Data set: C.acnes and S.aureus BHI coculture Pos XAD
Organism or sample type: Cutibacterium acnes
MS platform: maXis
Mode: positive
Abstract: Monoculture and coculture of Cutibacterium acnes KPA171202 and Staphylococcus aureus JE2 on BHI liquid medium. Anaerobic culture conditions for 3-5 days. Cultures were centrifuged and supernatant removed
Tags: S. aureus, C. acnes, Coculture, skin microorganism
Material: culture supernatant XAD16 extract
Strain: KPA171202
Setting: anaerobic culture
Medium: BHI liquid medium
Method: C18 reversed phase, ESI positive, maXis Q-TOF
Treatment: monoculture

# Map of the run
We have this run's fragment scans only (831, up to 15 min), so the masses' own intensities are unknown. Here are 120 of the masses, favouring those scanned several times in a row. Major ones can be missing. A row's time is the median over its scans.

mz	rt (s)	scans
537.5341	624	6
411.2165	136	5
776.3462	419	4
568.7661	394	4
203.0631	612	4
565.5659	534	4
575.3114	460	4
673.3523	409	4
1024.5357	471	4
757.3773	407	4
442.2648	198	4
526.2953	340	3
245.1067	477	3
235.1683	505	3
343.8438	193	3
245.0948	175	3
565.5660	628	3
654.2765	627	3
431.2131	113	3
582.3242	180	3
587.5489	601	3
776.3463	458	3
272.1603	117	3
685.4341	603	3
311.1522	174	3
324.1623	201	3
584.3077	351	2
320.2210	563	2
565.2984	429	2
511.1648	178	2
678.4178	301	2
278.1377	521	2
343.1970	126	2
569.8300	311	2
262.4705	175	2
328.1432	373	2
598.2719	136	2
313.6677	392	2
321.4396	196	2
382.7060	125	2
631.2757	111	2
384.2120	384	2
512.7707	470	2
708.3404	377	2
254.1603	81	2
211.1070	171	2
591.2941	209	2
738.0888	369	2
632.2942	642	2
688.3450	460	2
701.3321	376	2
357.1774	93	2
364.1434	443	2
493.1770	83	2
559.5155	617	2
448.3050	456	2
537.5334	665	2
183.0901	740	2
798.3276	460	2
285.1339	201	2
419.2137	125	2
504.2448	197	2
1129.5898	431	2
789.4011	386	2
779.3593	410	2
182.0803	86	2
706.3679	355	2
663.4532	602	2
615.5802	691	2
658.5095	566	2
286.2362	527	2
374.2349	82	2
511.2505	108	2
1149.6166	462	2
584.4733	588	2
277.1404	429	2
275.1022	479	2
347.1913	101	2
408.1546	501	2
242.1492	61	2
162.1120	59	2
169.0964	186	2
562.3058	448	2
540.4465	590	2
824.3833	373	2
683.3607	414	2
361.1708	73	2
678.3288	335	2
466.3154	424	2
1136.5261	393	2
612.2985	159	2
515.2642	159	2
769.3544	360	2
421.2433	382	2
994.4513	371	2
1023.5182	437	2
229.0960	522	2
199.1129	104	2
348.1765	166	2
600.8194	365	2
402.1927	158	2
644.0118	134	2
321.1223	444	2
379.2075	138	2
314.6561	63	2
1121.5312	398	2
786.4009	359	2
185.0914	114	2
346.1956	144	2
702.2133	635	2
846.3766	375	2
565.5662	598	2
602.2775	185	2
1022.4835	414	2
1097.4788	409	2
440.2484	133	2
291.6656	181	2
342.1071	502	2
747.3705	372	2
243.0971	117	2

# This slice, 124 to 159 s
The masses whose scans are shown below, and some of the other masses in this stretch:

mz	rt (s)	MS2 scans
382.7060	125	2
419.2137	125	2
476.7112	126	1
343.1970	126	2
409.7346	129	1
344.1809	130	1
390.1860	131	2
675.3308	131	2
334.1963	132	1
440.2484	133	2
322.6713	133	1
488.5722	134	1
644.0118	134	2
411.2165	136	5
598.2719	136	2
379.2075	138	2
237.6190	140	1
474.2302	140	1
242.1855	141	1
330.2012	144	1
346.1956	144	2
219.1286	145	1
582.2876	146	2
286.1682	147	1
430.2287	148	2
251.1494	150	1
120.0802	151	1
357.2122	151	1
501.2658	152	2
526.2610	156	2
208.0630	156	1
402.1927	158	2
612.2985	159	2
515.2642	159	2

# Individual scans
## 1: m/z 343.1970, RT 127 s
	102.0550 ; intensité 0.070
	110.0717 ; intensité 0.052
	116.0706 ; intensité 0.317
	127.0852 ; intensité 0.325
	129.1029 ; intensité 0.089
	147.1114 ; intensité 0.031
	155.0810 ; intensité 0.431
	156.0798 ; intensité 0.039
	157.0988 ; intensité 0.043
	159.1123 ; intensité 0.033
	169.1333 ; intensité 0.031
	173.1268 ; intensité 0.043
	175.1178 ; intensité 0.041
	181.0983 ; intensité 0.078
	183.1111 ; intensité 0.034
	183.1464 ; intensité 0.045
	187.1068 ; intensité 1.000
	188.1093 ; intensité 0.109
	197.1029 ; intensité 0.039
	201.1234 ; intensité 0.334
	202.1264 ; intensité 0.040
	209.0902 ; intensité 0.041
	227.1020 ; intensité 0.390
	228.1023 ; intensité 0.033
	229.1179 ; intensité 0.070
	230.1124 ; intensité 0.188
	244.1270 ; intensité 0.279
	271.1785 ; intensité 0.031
Ion C15H27N4O5+, likely [M+H]+ of C15H26N4O5; structure open.
Annotated peaks: m/z 102.0550 C4H8NO2+; m/z 116.0706 C5H10NO2+; m/z 127.0852 C6H11N2O+; m/z 155.0810 C7H11N2O2+; m/z 173.1268 C8H17N2O2+; m/z 175.1178 C6H15N4O2+; m/z 187.1068 C8H15N2O3+; m/z 209.0902 C10H13N2O3+; m/z 227.1020 C10H15N2O4+; m/z 229.1179 C10H17N2O4+; m/z 230.1124 C9H16N3O4+; m/z 244.1270 C10H18N3O4+
Structure candidates for C15H26N4O5 [M+H]+, most likely first: 0.12 CC(NC(=O)C1CCCN1C(=O)CNC(=O)C(N)C(C)C)C(=O)O (in silico); 0.88 something else

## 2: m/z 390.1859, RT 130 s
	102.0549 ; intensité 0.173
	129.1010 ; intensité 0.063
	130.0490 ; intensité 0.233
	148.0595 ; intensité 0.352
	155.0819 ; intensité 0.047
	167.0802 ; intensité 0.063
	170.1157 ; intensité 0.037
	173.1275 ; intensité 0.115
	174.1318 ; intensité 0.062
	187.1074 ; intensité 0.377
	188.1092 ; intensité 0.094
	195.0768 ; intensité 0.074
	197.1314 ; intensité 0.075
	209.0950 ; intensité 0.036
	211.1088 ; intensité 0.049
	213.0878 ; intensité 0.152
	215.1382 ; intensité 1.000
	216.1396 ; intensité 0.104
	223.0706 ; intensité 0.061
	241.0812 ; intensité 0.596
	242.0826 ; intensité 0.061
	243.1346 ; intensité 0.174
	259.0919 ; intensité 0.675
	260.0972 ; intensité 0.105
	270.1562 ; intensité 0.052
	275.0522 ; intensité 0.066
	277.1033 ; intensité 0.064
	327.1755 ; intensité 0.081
Ion C16H28N3O8+, likely [M+H]+ of C16H27N3O8; structure open.
Annotated peaks: m/z 102.0549 C4H8NO2+; m/z 129.1010 C6H13N2O+; m/z 130.0490 C5H8NO3+; m/z 148.0595 C5H10NO4+; m/z 167.0802 C8H11N2O2+; m/z 173.1275 C8H17N2O2+; m/z 187.1074 C8H15N2O3+; m/z 197.1314 C15H17+; m/z 213.0878 C12H11N3O+•; m/z 215.1382 C10H19N2O3+; m/z 241.0812 C10H13N2O5+; m/z 243.1346 C14H17N3O+•; m/z 259.0919 C10H15N2O6+
Structure candidates for C16H27N3O8 [M+H]+, most likely first: 0.08 Ile-Glu-Glu, CCC(C)C(N)C(=O)NC(CCC(=O)O)C(=O)NC(CCC(=O)O)C(=O)O; 0.08 Leu-Glu-Glu, CC(C)CC(N)C(=O)NC(CCC(=O)O)C(=O)NC(CCC(=O)O)C(=O)O; 0.84 something else

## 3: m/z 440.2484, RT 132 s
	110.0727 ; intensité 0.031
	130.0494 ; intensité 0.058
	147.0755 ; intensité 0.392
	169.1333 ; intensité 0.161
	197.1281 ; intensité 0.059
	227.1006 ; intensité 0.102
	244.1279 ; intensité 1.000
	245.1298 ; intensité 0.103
Ion C20H34N5O6+, likely [M+H]+ of C20H33N5O6; structure open.
Annotated peaks: m/z 130.0494 C5H8NO3+; m/z 147.0755 C5H11N2O3+; m/z 169.1333 C9H17N2O+; m/z 197.1281 C10H17N2O2+; m/z 227.1006 C10H15N2O4+; m/z 244.1279 C10H18N3O4+
Structure candidates for C20H33N5O6 [M+H]+, most likely first: 0.24 CC(C)C(NC(=O)C1CCCN1)C(=O)N1CCCC1C(=O)NC(CCC(N)=O)C(=O)O (in silico); 0.76 something else

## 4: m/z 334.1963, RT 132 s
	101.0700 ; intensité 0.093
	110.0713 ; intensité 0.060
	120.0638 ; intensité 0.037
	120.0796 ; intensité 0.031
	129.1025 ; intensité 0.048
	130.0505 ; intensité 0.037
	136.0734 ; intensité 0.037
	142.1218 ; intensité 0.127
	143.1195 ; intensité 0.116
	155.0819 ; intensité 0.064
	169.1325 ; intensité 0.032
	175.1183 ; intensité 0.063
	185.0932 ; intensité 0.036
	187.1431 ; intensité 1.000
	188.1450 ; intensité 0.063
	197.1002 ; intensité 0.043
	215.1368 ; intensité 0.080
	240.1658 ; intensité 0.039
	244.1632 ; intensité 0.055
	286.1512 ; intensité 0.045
Ion C14H28N3O6+, likely [M+H]+ of C14H27N3O6; structure open.
Annotated peaks: m/z 101.0700 C4H9N2O+; m/z 110.0713 C5H8N3+; m/z 129.1025 C6H13N2O+; m/z 142.1218 C8H16NO+; m/z 187.1431 C9H19N2O2+; m/z 197.1002 C7H17O6+; m/z 244.1632 C11H22N3O3+
Structure candidates for C14H27N3O6 [M+H]+, most likely first: 0.10 Leu-Thr-Thr, CC(C)CC(N)C(=O)NC(C(=O)NC(C(=O)O)C(C)O)C(C)O; 0.04 Ile-Thr-Thr, CCC(C)C(N)C(=O)NC(C(=O)NC(C(=O)O)C(C)O)C(C)O; 0.04 Thr-Ile-Thr, CCC(C)C(NC(=O)C(N)C(C)O)C(=O)NC(C(=O)O)C(C)O; 0.82 something else

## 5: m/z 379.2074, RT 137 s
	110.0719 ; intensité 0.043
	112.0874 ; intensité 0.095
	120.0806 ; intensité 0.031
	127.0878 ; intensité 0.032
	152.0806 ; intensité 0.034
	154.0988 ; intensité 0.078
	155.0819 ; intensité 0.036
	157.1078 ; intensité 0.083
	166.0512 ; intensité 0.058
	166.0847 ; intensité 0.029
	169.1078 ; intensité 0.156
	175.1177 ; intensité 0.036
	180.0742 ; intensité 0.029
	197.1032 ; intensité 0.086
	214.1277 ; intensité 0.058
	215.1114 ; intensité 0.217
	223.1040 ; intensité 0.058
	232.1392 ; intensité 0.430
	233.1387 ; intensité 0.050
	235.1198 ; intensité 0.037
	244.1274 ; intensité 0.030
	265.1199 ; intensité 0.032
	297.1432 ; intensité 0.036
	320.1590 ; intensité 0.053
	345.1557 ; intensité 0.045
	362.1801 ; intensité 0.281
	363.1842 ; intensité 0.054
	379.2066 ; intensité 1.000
Likely Arg-Gly-Phe, NC(N)=NCCCC(N)C(=O)NCC(=O)NC(Cc1ccccc1)C(=O)O or a close isomer (C17H26N6O4, [M+H]+). Class: Polypeptides.
Annotated peaks: m/z 120.0806 C8H10N+; m/z 152.0806 C7H10N3O+; m/z 157.1078 C6H13N4O+; m/z 166.0512 C11H6N2+•; m/z 166.0847 C9H12NO2+; m/z 169.1078 C7H13N4O+; m/z 175.1177 C6H15N4O2+; m/z 214.1277 C8H16N5O2+; m/z 232.1392 C8H18N5O3+; m/z 233.1387 C12H17N4O+; m/z 244.1274 C10H18N3O4+; m/z 297.1432 C15H17N6O+; m/z 320.1590 C16H22N3O4+; m/z 362.1801 C17H24N5O4+; m/z 379.2066 C17H27N6O4+ precursor

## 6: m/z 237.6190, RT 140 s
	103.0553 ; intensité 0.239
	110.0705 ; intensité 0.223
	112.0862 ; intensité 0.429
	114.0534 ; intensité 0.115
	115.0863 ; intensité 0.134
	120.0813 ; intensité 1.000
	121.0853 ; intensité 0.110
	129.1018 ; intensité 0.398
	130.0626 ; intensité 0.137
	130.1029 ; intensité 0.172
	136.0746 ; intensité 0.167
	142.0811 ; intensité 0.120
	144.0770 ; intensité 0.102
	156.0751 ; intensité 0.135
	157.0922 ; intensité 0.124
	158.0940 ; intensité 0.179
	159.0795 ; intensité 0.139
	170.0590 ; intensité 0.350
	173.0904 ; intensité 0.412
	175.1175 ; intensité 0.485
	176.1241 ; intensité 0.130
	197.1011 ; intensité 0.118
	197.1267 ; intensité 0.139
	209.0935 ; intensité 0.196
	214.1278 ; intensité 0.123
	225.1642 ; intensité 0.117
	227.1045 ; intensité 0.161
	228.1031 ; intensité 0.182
No annotation.

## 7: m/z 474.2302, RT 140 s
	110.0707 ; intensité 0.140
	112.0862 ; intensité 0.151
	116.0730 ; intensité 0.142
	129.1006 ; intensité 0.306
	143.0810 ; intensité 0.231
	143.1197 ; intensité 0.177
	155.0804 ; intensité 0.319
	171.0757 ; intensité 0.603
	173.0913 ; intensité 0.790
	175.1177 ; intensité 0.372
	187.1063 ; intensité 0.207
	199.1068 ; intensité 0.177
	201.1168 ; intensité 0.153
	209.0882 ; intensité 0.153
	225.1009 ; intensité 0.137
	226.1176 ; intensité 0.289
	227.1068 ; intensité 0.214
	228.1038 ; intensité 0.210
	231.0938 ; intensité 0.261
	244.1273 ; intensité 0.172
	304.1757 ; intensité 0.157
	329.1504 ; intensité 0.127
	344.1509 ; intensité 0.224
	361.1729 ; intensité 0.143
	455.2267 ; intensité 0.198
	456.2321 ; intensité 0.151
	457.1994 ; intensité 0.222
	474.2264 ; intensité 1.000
Fragments with one fitting formula: 173.0913 C7H13N2O3+, 171.0757 C7H11N2O3+, 155.0804 C7H11N2O2+, 143.0810 C6H11N2O2+, 112.0862 C5H10N3+, 110.0707 C5H8N3+. Possible markers: 110.0707 (histidine immonium).

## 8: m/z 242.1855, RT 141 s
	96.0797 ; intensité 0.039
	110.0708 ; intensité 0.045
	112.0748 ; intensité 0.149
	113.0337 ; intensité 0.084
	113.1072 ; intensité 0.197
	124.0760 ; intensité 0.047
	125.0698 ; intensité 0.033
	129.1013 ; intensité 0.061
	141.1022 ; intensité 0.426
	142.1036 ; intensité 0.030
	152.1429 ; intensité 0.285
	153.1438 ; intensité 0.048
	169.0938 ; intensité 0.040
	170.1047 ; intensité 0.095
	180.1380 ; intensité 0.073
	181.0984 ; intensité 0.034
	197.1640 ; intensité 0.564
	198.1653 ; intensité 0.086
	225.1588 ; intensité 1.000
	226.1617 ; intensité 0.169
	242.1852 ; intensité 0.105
Ion C12H24N3O2+, likely [M+H]+ of C12H23N3O2; structure open.
Annotated peaks: m/z 110.0708 C5H8N3+; m/z 112.0748 C6H10NO+; m/z 113.0337 C4H5N2O2+; m/z 113.1072 C6H13N2+; m/z 129.1013 C6H13N2O+; m/z 141.1022 C7H13N2O+; m/z 152.1429 C10H18N+; m/z 180.1380 C11H18NO+; m/z 197.1640 C11H21N2O+; m/z 225.1588 C12H21N2O2+; m/z 242.1852 C12H24N3O2+ precursor
Structure candidates for C12H23N3O2 [M+H]+, most likely first: 0.25 3-(4-aminobutyl)-6-(2-methylpropyl)piperazine-2,5-dione, CC(C)CC1NC(=O)C(CCCCN)NC1=O; 0.06 3-(4-aminobutyl)-6-[(2S)-butan-2-yl]piperazine-2,5-dione, CCC(C)C1NC(=O)C(CCCCN)NC1=O (in silico); 0.69 something else

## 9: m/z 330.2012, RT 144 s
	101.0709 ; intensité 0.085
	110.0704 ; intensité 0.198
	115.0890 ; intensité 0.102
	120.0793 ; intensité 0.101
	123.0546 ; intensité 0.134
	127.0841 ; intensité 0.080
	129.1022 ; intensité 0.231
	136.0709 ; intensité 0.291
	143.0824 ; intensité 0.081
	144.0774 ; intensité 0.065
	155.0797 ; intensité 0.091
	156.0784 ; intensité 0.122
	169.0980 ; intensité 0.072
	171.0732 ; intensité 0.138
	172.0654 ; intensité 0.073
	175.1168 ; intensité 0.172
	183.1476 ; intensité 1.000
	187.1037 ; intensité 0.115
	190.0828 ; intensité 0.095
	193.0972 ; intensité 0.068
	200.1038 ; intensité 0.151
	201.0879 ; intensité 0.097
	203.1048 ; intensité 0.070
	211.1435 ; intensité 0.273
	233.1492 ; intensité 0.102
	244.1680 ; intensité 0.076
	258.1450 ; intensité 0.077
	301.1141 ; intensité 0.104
Tentative composition C15H28N3O5+.
Annotated peaks: m/z 101.0709 C4H9N2O+; m/z 110.0704 C5H8N3+; m/z 120.0793 C8H10N+; m/z 123.0546 C6H7N2O+; m/z 129.1022 C6H13N2O+; m/z 136.0709 C3H10N3O3+; m/z 155.0797 C7H11N2O2+; m/z 183.1476 C10H19N2O+; m/z 203.1048 C13H15O2+; m/z 211.1435 C11H19N2O2+; m/z 233.1492 C10H21N2O4+

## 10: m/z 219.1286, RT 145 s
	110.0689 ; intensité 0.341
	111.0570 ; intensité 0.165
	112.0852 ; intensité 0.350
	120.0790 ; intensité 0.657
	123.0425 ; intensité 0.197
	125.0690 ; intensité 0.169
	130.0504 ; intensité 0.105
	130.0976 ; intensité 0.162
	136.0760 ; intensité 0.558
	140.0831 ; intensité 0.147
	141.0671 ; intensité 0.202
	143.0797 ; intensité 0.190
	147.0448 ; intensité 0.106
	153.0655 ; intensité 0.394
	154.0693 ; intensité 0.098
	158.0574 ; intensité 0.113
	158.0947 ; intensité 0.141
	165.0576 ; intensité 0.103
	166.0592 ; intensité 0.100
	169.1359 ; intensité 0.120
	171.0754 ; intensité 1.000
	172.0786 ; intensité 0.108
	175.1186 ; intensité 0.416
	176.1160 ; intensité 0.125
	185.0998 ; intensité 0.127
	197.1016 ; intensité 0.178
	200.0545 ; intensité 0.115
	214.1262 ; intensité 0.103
Unknown.

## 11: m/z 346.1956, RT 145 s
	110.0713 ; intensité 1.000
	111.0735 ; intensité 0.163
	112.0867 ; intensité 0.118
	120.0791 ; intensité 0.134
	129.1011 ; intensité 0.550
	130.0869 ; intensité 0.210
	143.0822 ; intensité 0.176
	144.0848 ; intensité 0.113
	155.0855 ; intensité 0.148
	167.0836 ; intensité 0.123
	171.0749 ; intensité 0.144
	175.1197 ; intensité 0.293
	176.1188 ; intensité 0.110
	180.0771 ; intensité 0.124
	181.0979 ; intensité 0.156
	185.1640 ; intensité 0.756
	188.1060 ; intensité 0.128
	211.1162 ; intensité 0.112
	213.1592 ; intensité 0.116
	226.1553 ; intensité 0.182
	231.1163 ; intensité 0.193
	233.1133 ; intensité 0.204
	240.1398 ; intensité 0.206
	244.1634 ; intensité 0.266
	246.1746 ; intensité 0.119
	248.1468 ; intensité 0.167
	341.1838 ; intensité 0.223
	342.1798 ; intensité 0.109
Fragments with one fitting formula: 171.0749 C7H11N2O3+. Tentative formulas, best first: C15H28N3O6+ 0.18.

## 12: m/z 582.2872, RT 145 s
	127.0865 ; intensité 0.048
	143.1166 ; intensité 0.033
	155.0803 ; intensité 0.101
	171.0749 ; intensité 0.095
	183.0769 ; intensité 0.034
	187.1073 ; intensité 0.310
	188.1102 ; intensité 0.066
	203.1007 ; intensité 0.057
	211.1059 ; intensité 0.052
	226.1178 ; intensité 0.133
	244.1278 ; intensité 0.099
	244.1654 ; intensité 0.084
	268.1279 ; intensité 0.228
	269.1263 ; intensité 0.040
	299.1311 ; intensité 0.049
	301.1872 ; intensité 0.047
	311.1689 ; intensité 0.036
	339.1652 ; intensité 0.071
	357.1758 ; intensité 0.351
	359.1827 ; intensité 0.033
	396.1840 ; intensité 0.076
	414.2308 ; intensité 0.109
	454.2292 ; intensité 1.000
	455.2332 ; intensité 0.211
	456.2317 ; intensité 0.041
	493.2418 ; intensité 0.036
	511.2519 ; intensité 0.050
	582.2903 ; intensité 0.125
Ion C25H40N7O9+, likely [M+H]+ of C25H39N7O9; structure open.
Annotated peaks: m/z 127.0865 C6H11N2O+; m/z 155.0803 C7H11N2O2+; m/z 171.0749 C7H11N2O3+; m/z 187.1073 C8H15N2O3+; m/z 203.1007 C8H15N2O4+; m/z 211.1059 C10H15N2O3+; m/z 226.1178 C10H16N3O3+; m/z 244.1278 C10H18N3O4+; m/z 269.1263 C16H17N2O2+; m/z 299.1311 C11H23O9+; m/z 339.1652 C15H23N4O5+; m/z 357.1758 C15H25N4O6+; m/z 396.1840 C17H26N5O6+; m/z 414.2308 C18H32N5O6+; m/z 582.2903 C25H40N7O9+ precursor
Structure candidates for C25H39N7O9 [M+H]+, most likely first: 0.16 CC(N)C(=O)NCC(=O)N1CCCC1C(=O)N1CC(O)CC1C(=O)NCC(=O)N1CCCC1C(=O)NC(C)C(=O)O (in silico); 0.84 something else

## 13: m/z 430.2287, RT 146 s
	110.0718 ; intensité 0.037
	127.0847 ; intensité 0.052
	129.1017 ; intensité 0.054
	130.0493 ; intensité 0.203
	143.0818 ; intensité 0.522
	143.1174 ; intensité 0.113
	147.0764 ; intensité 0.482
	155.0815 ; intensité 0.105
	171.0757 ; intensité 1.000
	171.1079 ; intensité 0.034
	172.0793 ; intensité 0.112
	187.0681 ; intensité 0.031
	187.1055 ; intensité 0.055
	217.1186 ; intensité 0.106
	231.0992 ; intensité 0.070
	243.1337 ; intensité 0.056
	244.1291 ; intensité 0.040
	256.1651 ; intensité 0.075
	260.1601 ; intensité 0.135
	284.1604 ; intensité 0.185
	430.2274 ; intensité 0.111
Ion C18H32N5O7+, likely [M+H]+ of C18H31N5O7; structure open.
Annotated peaks: m/z 129.1017 C6H13N2O+; m/z 130.0493 C5H8NO3+; m/z 143.1174 C7H15N2O+; m/z 147.0764 C5H11N2O3+; m/z 155.0815 C7H11N2O2+; m/z 171.0757 C7H11N2O3+; m/z 284.1604 C15H24O5+•; m/z 430.2274 C18H32N5O7+ precursor

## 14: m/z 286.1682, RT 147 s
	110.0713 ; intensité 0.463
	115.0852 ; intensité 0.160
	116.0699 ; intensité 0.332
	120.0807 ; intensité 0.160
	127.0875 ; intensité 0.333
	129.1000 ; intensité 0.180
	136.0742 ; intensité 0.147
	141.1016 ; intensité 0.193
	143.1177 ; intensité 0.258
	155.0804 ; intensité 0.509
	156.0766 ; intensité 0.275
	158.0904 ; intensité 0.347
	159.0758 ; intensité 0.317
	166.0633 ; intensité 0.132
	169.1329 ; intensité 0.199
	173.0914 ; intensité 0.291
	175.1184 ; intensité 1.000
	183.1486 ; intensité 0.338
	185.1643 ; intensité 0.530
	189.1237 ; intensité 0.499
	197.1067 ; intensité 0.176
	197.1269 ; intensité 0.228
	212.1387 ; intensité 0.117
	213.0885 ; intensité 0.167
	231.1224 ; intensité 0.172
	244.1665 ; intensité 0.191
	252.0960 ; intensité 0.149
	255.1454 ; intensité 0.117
Fragments with one fitting formula: 169.1329 C9H17N2O+, 143.1177 C7H15N2O+, 141.1016 C7H13N2O+, 120.0807 C8H10N+. Possible markers: 120.0807 (phenylalanine immonium).

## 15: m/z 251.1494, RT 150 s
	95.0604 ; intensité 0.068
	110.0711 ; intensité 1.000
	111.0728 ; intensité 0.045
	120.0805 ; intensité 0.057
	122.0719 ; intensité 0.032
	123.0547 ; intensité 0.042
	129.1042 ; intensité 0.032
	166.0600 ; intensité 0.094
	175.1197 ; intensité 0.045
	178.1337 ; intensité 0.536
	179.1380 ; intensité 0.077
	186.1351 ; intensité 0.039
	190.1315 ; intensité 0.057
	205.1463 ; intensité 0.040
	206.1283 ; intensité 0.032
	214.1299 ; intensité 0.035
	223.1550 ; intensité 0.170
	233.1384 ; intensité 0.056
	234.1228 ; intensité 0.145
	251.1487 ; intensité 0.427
Ion formula C12H19N4O2+; adduct and structure open.
Annotated peaks: m/z 95.0604 C5H7N2+; m/z 110.0711 C5H8N3+; m/z 120.0805 C8H10N+; m/z 123.0547 C6H7N2O+; m/z 166.0600 C7H8N3O2+; m/z 178.1337 C10H16N3+; m/z 223.1550 C11H19N4O+; m/z 233.1384 C12H17N4O+; m/z 234.1228 C12H16N3O2+; m/z 251.1487 C12H19N4O2+ precursor
Structure candidates for C12H18N4O2 [M+H]+, most likely first: 0.10 Cyclo(histidyl-leucyl), CC(C)CC1NC(=O)C(Cc2cnc[nH]2)NC1=O; 0.90 something else

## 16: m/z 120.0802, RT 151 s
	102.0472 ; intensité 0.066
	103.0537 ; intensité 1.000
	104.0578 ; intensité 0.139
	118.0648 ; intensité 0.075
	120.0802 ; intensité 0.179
Ion formula C8H10N+; adduct and structure open.
Annotated peaks: m/z 103.0537 C8H7+; m/z 120.0802 C8H10N+ precursor

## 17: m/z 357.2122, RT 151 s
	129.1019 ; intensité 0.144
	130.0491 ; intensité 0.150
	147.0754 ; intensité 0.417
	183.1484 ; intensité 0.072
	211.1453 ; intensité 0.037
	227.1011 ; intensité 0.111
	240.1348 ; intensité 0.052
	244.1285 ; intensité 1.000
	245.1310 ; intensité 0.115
Tentatively Ile-Pro-Gln, CCC(C)C(N)C(=O)N1CCCC1C(=O)NC(CCC(N)=O)C(=O)O or a related isomer (C16H28N4O5, [M+H]+).
Annotated peaks: m/z 129.1019 C6H13N2O+; m/z 130.0491 C5H8NO3+; m/z 147.0754 C5H11N2O3+; m/z 183.1484 C10H19N2O+; m/z 227.1011 C10H15N2O4+; m/z 244.1285 C10H18N3O4+
Structure candidates for C16H28N4O5 [M+H]+, most likely first: 0.38 Ile-Pro-Gln, CCC(C)C(N)C(=O)N1CCCC1C(=O)NC(CCC(N)=O)C(=O)O; 0.20 Leu-Pro-Gln, CC(C)CC(N)C(=O)N1CCCC1C(=O)NC(CCC(N)=O)C(=O)O; 0.42 something else

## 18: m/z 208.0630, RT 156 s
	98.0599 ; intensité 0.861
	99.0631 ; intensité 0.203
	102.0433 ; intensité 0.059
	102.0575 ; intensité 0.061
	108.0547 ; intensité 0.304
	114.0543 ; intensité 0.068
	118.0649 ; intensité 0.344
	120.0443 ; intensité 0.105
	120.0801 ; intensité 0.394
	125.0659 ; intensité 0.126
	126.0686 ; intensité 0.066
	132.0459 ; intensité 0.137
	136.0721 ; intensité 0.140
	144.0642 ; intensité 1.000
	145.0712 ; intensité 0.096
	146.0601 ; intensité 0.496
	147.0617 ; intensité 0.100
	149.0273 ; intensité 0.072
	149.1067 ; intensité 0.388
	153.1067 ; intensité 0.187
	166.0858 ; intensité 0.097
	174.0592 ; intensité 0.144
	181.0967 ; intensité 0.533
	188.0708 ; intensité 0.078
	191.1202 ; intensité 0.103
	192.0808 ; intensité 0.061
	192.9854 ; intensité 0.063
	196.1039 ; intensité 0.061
Tentative composition C7H14NO4S+. A better scan would help confirm this.

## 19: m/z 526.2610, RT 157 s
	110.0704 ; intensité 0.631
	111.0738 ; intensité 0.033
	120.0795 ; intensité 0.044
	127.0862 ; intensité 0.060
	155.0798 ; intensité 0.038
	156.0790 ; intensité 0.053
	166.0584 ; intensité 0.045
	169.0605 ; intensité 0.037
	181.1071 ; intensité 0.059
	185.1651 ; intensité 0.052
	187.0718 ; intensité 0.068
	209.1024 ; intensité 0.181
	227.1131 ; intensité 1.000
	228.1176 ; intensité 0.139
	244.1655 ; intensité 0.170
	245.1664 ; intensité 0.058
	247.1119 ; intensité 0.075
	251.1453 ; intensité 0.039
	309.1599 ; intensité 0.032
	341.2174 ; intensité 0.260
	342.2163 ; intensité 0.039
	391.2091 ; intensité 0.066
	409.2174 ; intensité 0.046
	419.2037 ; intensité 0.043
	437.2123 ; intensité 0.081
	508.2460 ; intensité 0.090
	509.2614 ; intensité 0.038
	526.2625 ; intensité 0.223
Tentatively CC(C)CC(NC(=O)CNC(=O)C(N)CCC(=O)O)C(=O)NC(Cc1cnc[nH]1)C(=O)NC(C)C(=O)O or a related isomer (C22H35N7O8, [M+H]+). Class: Polypeptides.
Annotated peaks: m/z 110.0704 C5H8N3+; m/z 120.0795 C8H10N+; m/z 127.0862 C6H11N2O+; m/z 156.0790 C11H10N+; m/z 181.1071 C8H13N4O+; m/z 187.0718 C8H7N6+; m/z 209.1024 C9H13N4O2+; m/z 227.1131 C9H15N4O3+; m/z 341.2174 C16H29N4O4+; m/z 409.2174 C18H29N6O5+; m/z 437.2123 C19H29N6O6+
Structure candidates for C22H35N7O8 [M+H]+, most likely first: 0.24 CC(C)CC(NC(=O)CNC(=O)C(N)CCC(=O)O)C(=O)NC(Cc1cnc[nH]1)C(=O)NC(C)C(=O)O; 0.03 CCC(C)C(NC(=O)CNC(=O)C(N)CCC(=O)O)C(=O)NC(Cc1cnc[nH]1)C(=O)NC(C)C(=O)O (in silico); 0.73 something else

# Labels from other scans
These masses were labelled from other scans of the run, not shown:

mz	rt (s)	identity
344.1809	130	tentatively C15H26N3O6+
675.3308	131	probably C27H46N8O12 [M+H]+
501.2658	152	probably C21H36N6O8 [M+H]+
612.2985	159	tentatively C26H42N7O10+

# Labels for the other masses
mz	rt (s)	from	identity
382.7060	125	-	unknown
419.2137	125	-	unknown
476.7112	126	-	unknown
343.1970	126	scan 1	probably C15H26N4O5 [M+H]+
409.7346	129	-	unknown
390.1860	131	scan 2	probably C16H27N3O8 [M+H]+
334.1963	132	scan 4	probably C14H27N3O6 [M+H]+
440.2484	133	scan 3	probably C20H33N5O6 [M+H]+
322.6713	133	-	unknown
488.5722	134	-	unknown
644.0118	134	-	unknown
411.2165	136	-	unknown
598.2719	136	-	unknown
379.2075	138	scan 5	likely Arg-Gly-Phe or an isomer, C17H26N6O4 [M+H]+
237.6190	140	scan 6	unknown
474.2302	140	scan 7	unknown
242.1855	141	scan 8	probably C12H23N3O2 [M+H]+
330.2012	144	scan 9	tentatively C15H28N3O5+
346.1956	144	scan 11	unknown
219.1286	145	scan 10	unknown
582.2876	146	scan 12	probably C25H39N7O9 [M+H]+
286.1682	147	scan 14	unknown
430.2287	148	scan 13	probably C18H31N5O7 [M+H]+
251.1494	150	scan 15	C12H19N4O2+
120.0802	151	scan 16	C8H10N+
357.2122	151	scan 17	tentatively Ile-Pro-Gln or an isomer, C16H28N4O5 [M+H]+
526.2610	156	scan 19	tentatively CC(C)CC(NC(=O)CNC(=O)C(N)CCC(=O)O)C(=O)NC(Cc1cnc[nH]1)C(=O)NC(C)C(=O)O or an isomer, C22H35N7O8 [M+H]+
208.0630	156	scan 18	tentatively C7H14NO4S+
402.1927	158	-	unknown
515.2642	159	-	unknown